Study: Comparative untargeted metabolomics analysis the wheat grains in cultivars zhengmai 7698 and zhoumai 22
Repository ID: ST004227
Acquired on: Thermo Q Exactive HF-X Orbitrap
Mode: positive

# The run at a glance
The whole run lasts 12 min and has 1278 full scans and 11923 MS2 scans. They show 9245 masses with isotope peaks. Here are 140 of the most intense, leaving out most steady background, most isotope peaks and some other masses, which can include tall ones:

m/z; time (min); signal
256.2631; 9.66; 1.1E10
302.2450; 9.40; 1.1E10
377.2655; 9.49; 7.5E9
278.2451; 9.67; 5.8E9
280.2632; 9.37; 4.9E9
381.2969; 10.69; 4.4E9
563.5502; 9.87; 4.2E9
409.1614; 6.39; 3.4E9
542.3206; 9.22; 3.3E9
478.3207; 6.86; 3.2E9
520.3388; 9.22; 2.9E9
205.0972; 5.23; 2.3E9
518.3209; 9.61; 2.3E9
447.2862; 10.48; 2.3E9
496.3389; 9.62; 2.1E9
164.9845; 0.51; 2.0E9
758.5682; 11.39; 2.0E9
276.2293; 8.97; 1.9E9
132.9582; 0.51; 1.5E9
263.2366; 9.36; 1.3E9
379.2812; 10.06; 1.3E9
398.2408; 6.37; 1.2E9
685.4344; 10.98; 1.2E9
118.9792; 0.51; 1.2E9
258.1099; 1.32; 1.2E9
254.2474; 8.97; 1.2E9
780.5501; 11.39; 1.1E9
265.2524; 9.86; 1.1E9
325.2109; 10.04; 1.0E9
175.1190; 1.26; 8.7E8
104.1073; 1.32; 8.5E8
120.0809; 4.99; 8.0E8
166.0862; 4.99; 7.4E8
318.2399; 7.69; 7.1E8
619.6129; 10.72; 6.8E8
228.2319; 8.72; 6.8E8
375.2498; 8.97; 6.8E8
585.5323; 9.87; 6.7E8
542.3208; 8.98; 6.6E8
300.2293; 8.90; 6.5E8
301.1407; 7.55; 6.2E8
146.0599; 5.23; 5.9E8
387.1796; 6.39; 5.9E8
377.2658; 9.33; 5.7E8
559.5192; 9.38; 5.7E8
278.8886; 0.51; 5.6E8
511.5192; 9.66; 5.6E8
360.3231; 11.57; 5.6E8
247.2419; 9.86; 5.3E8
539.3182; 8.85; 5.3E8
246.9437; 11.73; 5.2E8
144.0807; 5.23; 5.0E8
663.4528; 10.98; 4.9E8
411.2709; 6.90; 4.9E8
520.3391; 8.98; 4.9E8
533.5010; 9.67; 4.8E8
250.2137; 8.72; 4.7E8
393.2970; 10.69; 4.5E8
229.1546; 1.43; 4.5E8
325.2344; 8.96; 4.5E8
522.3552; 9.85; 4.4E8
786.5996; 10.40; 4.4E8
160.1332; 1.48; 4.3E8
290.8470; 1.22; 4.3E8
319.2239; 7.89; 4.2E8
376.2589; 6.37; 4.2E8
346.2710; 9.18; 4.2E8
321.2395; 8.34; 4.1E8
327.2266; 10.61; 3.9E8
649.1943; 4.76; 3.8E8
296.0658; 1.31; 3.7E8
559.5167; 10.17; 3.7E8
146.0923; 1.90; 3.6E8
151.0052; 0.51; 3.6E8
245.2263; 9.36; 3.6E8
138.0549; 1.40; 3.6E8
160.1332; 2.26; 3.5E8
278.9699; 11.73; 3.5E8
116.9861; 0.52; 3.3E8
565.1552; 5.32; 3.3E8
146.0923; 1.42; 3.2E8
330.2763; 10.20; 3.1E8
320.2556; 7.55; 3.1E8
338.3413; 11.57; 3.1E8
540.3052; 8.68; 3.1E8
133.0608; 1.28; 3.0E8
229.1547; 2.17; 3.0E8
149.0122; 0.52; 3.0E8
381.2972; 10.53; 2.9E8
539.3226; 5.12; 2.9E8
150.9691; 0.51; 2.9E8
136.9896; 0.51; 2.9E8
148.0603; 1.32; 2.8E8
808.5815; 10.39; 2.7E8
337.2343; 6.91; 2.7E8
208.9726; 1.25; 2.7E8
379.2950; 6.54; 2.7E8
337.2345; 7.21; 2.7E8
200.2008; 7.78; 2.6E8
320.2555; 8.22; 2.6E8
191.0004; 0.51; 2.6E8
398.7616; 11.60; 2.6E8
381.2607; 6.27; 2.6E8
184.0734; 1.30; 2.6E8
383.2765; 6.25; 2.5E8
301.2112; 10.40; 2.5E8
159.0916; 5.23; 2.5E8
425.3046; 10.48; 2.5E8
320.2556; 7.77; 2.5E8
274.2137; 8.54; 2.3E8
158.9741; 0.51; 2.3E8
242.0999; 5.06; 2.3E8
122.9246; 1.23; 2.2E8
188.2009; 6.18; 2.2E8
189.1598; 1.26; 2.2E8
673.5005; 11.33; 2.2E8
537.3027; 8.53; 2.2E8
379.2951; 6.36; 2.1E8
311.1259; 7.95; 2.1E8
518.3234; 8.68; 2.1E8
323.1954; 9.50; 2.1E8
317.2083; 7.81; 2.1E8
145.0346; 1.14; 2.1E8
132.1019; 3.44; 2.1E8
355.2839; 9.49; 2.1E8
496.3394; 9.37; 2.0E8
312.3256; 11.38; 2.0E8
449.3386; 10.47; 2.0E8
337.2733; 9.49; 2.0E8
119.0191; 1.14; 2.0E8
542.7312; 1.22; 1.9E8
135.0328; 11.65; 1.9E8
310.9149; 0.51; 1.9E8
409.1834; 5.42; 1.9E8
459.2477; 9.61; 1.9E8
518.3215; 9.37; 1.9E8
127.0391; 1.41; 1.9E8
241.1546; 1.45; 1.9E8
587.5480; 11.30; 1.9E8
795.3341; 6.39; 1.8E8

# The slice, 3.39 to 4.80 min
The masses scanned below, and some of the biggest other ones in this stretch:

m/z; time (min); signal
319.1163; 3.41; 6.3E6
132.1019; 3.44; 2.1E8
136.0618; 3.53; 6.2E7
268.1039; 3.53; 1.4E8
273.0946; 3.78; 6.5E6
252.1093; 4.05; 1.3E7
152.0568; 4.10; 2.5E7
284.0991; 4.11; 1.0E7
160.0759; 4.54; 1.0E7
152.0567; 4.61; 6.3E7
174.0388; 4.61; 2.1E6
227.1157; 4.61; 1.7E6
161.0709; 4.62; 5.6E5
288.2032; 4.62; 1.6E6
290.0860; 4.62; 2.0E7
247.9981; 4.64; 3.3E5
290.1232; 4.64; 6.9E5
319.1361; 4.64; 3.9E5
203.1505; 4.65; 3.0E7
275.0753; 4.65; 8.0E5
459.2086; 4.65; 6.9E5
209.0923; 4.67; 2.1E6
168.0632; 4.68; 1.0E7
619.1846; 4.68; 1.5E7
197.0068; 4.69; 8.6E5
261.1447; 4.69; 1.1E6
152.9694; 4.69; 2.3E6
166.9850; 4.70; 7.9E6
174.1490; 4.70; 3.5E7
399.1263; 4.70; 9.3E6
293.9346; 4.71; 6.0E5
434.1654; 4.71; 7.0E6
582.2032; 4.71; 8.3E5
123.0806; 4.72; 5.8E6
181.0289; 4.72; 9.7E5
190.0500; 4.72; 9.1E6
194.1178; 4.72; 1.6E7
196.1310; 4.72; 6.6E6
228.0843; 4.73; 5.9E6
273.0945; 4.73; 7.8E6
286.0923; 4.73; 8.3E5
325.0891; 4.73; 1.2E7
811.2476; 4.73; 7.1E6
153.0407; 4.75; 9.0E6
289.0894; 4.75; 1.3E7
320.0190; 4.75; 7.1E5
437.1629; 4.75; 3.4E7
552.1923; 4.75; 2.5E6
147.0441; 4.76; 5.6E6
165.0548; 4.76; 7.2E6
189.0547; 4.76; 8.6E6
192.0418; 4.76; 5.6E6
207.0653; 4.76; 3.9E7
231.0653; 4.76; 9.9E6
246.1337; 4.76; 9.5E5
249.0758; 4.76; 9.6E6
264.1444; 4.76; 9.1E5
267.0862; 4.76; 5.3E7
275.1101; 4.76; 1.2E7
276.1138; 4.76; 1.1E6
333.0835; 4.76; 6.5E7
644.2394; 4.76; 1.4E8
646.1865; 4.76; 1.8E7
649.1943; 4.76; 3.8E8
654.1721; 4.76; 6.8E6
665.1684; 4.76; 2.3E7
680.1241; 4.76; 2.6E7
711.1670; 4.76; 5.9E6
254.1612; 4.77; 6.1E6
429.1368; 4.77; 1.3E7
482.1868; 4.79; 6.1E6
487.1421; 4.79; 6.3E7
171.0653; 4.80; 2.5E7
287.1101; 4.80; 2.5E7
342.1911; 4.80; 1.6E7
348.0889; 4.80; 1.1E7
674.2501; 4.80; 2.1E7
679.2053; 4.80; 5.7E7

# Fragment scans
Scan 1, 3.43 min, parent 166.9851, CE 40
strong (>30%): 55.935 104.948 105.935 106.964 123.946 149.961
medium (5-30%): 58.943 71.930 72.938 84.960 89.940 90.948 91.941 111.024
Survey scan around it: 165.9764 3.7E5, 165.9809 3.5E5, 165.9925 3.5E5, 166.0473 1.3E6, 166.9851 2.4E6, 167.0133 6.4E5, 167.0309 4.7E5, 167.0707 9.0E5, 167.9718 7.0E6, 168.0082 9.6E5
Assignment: Reads as inorganic or metal-containing ion. (p = 0.80) The spectrum may be mixed.

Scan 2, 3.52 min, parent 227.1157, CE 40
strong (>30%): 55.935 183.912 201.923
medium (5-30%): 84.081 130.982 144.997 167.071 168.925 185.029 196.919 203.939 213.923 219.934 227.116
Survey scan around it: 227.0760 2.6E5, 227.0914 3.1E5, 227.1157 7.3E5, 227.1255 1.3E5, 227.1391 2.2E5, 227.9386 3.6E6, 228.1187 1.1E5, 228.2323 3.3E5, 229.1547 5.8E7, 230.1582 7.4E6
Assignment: Ion formula C12H16N2NaO+; adduct and structure open. Another ion of the same compound would help confirm this. Some main peaks are unassigned, so the spectrum may be mixed. The spectrum may be mixed.

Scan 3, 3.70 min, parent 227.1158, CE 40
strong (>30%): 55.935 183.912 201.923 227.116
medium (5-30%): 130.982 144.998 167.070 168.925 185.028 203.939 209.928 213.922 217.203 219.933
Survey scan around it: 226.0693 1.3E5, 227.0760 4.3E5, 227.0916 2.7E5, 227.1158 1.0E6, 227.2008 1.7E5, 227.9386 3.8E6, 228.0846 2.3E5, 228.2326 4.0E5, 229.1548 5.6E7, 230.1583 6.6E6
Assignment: Ion formula C12H16N2NaO+; adduct and structure open. Another ion of the same compound would help confirm this. Some main peaks are unassigned, so the spectrum may be mixed. The spectrum may be mixed.

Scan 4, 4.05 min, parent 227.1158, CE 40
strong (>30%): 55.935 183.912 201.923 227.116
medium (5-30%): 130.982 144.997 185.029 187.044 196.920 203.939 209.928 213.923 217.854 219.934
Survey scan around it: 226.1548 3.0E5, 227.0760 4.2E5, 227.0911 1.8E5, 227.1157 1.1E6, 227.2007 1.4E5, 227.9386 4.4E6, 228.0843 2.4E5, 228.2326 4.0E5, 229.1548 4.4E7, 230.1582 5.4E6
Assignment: Ion formula C12H16N2NaO+; adduct and structure open. Another ion of the same compound would help confirm this. Some main peaks are unassigned, so the spectrum may be mixed. The spectrum may be mixed.

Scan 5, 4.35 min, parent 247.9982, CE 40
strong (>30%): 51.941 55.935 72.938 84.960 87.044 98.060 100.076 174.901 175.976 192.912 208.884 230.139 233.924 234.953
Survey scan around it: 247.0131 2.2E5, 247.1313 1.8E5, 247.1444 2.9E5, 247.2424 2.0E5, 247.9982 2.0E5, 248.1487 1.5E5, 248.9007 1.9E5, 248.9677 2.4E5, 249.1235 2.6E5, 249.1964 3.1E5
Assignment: Reads as inorganic or metal-containing ion. (p = 0.80) The spectrum may be mixed.

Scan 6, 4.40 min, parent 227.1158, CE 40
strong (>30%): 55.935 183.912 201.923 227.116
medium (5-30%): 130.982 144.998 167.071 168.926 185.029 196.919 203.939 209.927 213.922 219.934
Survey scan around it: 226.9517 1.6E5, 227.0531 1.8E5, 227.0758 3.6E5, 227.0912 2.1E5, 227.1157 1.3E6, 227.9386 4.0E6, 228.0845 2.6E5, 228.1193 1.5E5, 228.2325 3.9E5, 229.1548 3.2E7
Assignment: Ion formula C12H16N2NaO+; adduct and structure open. Another ion of the same compound would help confirm this. Some main peaks are unassigned, so the spectrum may be mixed. The spectrum may be mixed.

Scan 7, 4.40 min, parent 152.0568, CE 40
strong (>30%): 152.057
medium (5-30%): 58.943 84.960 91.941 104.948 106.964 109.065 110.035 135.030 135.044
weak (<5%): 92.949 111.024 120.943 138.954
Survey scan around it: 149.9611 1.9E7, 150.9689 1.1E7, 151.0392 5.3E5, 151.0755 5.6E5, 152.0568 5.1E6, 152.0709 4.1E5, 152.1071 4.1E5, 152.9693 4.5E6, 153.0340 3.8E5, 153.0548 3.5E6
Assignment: Ion formula C5H6N5O+; adduct and structure open.

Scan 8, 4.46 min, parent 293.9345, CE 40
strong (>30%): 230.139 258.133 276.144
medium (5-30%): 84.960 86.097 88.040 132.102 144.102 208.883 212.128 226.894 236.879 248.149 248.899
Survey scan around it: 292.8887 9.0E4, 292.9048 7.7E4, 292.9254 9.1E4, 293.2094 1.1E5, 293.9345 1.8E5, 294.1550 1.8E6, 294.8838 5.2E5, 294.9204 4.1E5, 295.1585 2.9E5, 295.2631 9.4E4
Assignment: Reads as inorganic or metal-containing ion. A better scan would help confirm this. (p = 0.78) The spectrum may be mixed.

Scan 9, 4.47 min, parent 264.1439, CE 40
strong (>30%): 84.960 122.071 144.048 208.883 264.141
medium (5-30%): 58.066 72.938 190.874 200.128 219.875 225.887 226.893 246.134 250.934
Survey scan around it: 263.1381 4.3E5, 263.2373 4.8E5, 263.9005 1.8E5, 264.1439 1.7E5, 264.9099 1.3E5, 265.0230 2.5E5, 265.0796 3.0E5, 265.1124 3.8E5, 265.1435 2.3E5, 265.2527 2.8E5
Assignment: Ion formula C11H22NO6+; adduct and structure open. A better scan would help confirm this. The spectrum may be mixed.

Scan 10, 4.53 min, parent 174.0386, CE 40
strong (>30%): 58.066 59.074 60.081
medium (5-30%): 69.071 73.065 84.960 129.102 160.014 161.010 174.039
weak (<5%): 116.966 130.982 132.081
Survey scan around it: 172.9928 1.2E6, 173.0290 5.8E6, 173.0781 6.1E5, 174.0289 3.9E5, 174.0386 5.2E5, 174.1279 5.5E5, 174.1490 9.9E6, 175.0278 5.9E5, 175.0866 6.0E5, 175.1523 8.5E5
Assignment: Ion formula C5H5N5NaO+; adduct and structure open. Another ion of the same compound would help confirm this. The spectrum may be mixed.

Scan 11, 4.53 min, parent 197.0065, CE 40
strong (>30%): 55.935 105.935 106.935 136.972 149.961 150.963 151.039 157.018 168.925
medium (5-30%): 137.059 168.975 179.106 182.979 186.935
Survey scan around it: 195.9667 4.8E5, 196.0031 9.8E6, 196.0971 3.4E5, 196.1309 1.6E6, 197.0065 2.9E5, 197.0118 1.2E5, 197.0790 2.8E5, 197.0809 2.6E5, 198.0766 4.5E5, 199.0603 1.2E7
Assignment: Unknown. The spectrum may be mixed.

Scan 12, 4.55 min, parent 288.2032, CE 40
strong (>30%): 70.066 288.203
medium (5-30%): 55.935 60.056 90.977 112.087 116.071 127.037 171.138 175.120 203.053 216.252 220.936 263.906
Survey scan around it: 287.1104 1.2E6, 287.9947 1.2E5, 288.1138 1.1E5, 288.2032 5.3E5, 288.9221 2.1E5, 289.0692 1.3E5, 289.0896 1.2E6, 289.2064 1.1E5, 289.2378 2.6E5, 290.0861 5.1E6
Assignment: Ion formula probably C12H26N5O3+. (p = 0.79). Likely class: Carboxylic acids and derivatives.
Peak formulas, by exact mass: 70.066 C4H8N+; 112.087 C5H10N3+ (C7H16N2O3 lost); 116.071 C5H10NO2+ (C7H16N4O lost); 127.037 C4H5N3O2+•; 175.120 C6H15N4O2+ (C6H11NO lost); 288.203 precursor

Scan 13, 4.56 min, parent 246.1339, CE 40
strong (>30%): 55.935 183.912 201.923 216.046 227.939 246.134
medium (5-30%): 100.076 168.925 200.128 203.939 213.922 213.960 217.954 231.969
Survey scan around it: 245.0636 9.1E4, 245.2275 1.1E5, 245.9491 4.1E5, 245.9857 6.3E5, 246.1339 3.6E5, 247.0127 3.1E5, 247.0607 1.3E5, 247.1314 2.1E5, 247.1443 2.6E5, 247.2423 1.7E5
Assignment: Ion formula probably C11H20NO5+. Another ion of the same compound would help confirm this. Some main peaks are unassigned, so the spectrum may be mixed. The spectrum may be mixed.

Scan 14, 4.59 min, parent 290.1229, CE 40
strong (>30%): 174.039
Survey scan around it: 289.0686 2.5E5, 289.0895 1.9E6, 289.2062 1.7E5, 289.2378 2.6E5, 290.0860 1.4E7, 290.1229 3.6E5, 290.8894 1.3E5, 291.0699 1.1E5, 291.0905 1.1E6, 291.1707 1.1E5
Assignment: Ion formula C12H20NO7+; adduct and structure open. Another ion of the same compound would help confirm this. The spectrum may be mixed.

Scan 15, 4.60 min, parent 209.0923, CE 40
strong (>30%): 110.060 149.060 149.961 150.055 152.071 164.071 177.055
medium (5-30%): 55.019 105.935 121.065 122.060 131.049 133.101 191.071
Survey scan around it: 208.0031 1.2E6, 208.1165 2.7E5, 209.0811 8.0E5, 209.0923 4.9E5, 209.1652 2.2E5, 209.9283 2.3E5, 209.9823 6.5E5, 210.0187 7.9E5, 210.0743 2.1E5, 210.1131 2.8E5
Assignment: Ion formula probably C10H13N2O3+. (p = 0.76) The spectrum may be mixed.
Peak formulas, by exact mass: 55.019 C3H3O+ (C7H10N2O2 lost); 110.060 C6H8NO+ (C4H5NO2 lost); 121.065 C8H9O+ (C2H4N2O2 lost); 122.060 C7H8NO+ (C3H5NO2 lost); 131.049 C9H7O+ (CH6N2O2 lost); 149.060 C9H9O2+ (CH4N2O lost); 150.055 C8H8NO2+ (C2H5NO lost); 152.071 C8H10NO2+ (C2H3NO lost); 164.071 C9H10NO2+ (CH3NO lost)

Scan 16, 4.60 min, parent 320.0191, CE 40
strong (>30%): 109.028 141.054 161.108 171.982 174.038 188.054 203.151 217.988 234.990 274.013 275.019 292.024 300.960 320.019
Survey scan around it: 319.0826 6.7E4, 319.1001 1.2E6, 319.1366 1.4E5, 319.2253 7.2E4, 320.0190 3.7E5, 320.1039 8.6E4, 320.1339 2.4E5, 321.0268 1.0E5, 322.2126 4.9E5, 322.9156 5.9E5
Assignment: Losses from the precursor: CH2O2 to 274.013.

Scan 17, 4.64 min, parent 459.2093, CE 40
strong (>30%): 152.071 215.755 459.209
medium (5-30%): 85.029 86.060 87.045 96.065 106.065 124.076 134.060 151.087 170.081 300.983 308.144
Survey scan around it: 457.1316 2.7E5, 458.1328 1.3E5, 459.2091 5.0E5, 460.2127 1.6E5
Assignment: By mass alone: 151.087 C8H11N2O+, 124.076 C7H10NO+, 106.065 C7H8N+, 87.045 C4H7O2+, 86.060 C4H8NO+, 85.029 C4H5O2+.

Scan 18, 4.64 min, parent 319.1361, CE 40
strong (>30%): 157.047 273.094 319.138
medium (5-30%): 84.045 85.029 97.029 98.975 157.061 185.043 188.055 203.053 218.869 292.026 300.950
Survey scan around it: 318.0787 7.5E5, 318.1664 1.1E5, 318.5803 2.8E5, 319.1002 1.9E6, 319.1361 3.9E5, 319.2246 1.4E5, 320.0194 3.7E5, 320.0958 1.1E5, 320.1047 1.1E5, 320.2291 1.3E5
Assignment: Losses from the precursor: C2H6O to 273.094. By mass alone: 157.061 C6H9N2O3+, 97.029 C5H5O2+, 85.029 C4H5O2+, 84.045 C4H6NO+. The spectrum may be mixed.

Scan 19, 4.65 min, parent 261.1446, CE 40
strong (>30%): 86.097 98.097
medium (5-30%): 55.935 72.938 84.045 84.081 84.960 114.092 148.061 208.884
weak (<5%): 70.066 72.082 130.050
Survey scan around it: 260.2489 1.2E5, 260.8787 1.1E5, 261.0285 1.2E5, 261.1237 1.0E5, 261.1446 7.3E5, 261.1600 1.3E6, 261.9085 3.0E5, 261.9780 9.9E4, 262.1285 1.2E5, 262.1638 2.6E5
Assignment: Ion formula probably C11H21N2O5+. This spectrum alone may not be enough to confirm it. (p = 0.80) The spectrum may be mixed.
Peak formulas, by exact mass: 70.066 C4H8N+ (C7H13NO5 lost); 72.082 C4H10N+ (C7H11NO5 lost); 84.045 C4H6NO+ (C7H15NO4 lost); 84.081 C5H10N+ (C6H11NO5 lost); 86.097 C5H12N+ (C6H9NO5 lost); 98.097 C6H12N+ (C5H9NO5 lost); 114.092 C6H12NO+ (C5H9NO4 lost); 130.050 C5H8NO3+ (C6H13NO2 lost); 148.061 C5H10NO4+ (C6H11NO lost)

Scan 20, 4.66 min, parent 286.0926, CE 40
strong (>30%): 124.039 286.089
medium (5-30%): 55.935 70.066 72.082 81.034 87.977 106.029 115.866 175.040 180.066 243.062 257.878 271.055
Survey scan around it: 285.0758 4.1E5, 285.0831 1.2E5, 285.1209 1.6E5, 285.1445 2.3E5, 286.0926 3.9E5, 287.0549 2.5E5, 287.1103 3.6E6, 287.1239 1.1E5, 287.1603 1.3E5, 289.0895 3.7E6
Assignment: Losses from the precursor: C6H10O5 to 124.039, C6H12O6 to 106.029. Tentative formulas, best first: C12H16NO7+, score 0.76. Under C12H16NO7+: assigned product ions: 180.066 C9H10NO3+, 175.040 C10H7O3+, 124.039 C6H6NO2+, 106.029 C6H4NO+, 81.034 C5H5O+, 72.082 C4H10N+, 70.066 C4H8N+.

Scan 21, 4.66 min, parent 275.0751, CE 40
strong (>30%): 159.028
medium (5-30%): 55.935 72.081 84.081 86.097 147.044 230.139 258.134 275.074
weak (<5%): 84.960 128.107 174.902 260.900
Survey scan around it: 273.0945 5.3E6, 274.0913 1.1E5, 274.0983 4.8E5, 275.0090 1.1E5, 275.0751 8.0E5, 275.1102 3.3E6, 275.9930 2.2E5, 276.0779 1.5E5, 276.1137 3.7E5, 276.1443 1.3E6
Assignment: Tentatively Deoxyinosine, O=c1[nH]cnc2c1ncn2C1CC(O)C(CO)O1 or a related isomer (C10H12N4O4, [M+Na]+). (p = 0.60) The spectrum may be mixed.
Candidates for C10H12N4O4 [M+Na]+, with the chance of each: Deoxyinosine, O=c1[nH]cnc2c1ncn2C1CC(O)C(CO)O1 0.39; O=c1[nH]cnc2c1ncn2C1OC(CO)CC1O 0.05; something else 0.56
Peak formulas, by exact mass: 72.081 C4H10N+; 84.081 C5H10N+ (C5H2N3NaO4 lost); 159.028 C5H4N4NaO+ (C5H8O3 lost); 275.074 precursor

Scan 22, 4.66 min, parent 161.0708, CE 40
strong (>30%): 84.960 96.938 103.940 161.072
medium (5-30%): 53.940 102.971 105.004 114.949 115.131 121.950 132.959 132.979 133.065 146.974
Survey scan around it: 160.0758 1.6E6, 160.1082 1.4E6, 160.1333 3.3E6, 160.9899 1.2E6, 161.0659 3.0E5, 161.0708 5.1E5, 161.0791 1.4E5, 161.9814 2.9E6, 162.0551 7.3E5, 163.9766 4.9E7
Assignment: No confident match or formula. The spectrum may be mixed.

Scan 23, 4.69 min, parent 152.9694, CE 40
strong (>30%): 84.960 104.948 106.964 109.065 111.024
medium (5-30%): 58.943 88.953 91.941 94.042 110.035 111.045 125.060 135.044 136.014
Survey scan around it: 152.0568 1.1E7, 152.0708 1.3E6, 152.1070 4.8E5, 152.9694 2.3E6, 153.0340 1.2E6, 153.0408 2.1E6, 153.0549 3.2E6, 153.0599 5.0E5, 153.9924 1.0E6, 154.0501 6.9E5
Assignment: Reads as inorganic or metal-containing ion. (p = 0.80) The spectrum may be mixed.

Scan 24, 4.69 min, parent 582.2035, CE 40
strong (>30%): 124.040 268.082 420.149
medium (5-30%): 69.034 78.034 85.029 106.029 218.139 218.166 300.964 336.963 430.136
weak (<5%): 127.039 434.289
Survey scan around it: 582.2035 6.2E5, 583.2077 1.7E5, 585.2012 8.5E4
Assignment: By mass alone: 124.040 C6H6NO2+, 85.029 C4H5O2+, 78.034 C5H4N+, 69.034 C4H5O+.

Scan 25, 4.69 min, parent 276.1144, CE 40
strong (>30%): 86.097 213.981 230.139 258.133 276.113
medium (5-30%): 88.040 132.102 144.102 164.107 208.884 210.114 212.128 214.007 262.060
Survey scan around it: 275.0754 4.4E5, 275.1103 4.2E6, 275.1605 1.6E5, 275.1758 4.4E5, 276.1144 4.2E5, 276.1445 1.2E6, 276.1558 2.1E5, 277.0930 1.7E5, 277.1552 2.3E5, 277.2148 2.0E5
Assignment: By mass alone: 86.097 C5H12N+. The spectrum may be mixed.

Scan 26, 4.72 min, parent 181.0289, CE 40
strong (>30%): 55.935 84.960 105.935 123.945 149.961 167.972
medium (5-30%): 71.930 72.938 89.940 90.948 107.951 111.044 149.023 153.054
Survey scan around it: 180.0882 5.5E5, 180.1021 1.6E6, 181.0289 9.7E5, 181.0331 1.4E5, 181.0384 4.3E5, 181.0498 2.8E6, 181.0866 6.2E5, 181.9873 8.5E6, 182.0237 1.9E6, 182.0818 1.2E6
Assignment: Reads as inorganic or metal-containing ion. (p = 0.80) The spectrum may be mixed.

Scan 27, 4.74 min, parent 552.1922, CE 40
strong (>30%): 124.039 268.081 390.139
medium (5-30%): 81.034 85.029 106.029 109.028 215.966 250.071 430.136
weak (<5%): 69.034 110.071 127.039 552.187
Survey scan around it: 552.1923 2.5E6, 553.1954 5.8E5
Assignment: C22H34NO15+; most likely C22H33NO15 as [M+H]+. No structure assigned. (p = 0.86).
Peak formulas, by exact mass: 69.034 C4H5O+; 81.034 C5H5O+; 85.029 C4H5O2+; 106.029 C6H4NO+; 109.028 C6H5O2+; 124.039 C6H6NO2+; 127.039 C6H7O3+; 250.071 C12H12NO5+; 268.081 C12H14NO6+; 390.139 C16H24NO10+ (C6H10O5 lost); 430.136 C18H24NO11+ (C4H10O4 lost)

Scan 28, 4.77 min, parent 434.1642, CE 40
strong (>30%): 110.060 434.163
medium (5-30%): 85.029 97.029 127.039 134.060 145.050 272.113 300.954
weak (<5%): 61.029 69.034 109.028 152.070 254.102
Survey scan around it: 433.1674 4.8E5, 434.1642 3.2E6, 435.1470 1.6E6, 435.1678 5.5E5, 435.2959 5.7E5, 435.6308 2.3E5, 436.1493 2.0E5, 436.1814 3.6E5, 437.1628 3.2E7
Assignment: Losses from the precursor: C6H10O5 to 272.113, C6H12O6 to 254.102, C12H20O10 to 110.060. By mass alone: 110.060 C6H8NO+, 97.029 C5H5O2+, 85.029 C4H5O2+, 69.034 C4H5O+, 61.029 C2H5O2+. Tentative formulas, best first: C18H28NO11+, score 0.46. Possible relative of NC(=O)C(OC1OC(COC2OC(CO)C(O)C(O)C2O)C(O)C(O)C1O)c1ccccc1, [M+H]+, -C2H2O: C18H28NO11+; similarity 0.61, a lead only.

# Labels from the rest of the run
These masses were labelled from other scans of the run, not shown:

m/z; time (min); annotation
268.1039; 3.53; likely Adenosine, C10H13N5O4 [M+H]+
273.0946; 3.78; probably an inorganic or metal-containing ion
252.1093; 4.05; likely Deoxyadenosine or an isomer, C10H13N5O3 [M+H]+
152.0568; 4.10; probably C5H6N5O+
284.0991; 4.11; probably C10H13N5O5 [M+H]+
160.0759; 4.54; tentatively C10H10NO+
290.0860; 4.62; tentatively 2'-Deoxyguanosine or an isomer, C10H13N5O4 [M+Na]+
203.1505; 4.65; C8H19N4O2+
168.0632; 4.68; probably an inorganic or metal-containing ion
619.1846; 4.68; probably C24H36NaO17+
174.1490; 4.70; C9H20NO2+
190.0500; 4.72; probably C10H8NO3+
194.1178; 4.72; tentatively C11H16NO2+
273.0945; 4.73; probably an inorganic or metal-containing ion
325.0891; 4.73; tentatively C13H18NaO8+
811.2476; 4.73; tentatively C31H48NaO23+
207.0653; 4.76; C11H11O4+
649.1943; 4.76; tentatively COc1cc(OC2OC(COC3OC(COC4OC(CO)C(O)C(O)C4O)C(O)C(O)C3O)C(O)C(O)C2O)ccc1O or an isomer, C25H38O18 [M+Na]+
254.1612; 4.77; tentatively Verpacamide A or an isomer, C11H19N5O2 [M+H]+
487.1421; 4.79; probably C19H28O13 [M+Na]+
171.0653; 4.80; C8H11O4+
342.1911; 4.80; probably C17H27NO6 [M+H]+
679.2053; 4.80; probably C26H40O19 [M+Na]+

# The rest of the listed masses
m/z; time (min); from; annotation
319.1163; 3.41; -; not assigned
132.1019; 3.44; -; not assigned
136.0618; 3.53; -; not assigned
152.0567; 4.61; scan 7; probably C5H6N5O+
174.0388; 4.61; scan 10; probably C5H5N5NaO+ (the spectrum may be mixed)
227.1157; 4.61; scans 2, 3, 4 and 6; probably C12H16N2NaO+ (the spectrum may be mixed)
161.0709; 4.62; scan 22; not assigned
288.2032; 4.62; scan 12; tentatively C12H26N5O3+
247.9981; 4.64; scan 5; probably an inorganic or metal-containing ion
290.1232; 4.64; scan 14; probably C12H20NO7+ (the spectrum may be mixed)
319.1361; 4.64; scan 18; not assigned
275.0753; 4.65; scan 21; tentatively Deoxyinosine or an isomer, C10H12N4O4 [M+Na]+ (the spectrum may be mixed)
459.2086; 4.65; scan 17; not assigned
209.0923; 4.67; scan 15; tentatively C10H13N2O3+ (the spectrum may be mixed)
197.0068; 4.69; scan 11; not assigned
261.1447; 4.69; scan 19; tentatively C11H21N2O5+ (the spectrum may be mixed)
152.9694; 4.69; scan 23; probably an inorganic or metal-containing ion
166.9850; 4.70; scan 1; probably an inorganic or metal-containing ion
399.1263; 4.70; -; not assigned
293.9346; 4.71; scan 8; probably an inorganic or metal-containing ion
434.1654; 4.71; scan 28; not assigned
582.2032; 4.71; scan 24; not assigned
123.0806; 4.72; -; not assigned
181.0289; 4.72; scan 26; probably an inorganic or metal-containing ion
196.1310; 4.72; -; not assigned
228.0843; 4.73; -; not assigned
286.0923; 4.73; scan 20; not assigned
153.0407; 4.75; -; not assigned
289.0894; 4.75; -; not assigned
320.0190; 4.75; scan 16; not assigned
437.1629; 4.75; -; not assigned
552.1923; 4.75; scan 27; probably C22H33NO15 [M+H]+
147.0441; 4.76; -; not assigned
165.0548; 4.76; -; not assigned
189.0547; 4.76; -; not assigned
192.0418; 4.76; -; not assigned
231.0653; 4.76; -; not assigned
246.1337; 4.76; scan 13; tentatively C11H20NO5+ (the spectrum may be mixed)
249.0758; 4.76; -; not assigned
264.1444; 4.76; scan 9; probably C11H22NO6+ (the spectrum may be mixed)
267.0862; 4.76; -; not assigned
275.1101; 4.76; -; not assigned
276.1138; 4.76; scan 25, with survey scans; probably an isotope peak of 275.1101
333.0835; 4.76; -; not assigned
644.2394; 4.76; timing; probably [M+NH4]+ of the molecule that gives 649.1943 (C25H38O18)
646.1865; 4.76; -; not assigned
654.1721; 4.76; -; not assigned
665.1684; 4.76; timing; probably [M+K]+ of the molecule that gives 649.1943 (C25H38O18)
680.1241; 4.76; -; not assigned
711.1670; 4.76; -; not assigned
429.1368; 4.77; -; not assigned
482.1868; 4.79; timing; probably [M+NH4]+ of the molecule that gives 487.1421 (C19H28O13)
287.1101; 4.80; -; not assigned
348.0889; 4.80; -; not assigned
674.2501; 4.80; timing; probably [M+NH4]+ of the molecule that gives 679.2053 (C26H40O19)

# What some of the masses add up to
- At 4.76 min, 3 masses probably come from one molecule, tentatively COc1cc(OC2OC(COC3OC(COC4OC(CO)C(O)C(O)C4O)C(O)C(O)C3O)C(O)C(O)C2O)ccc1O or an isomer (C25H38O18): 649.1943 [M+Na]+, 644.2394 [M+NH4]+ and 665.1684 [M+K]+.
- At 4.79 min, 2 masses probably come from one molecule, C19H28O13: 487.1421 [M+Na]+ and 482.1868 [M+NH4]+.
- At 4.80 min, 2 masses probably come from one molecule, C26H40O19: 679.2053 [M+Na]+ and 674.2501 [M+NH4]+.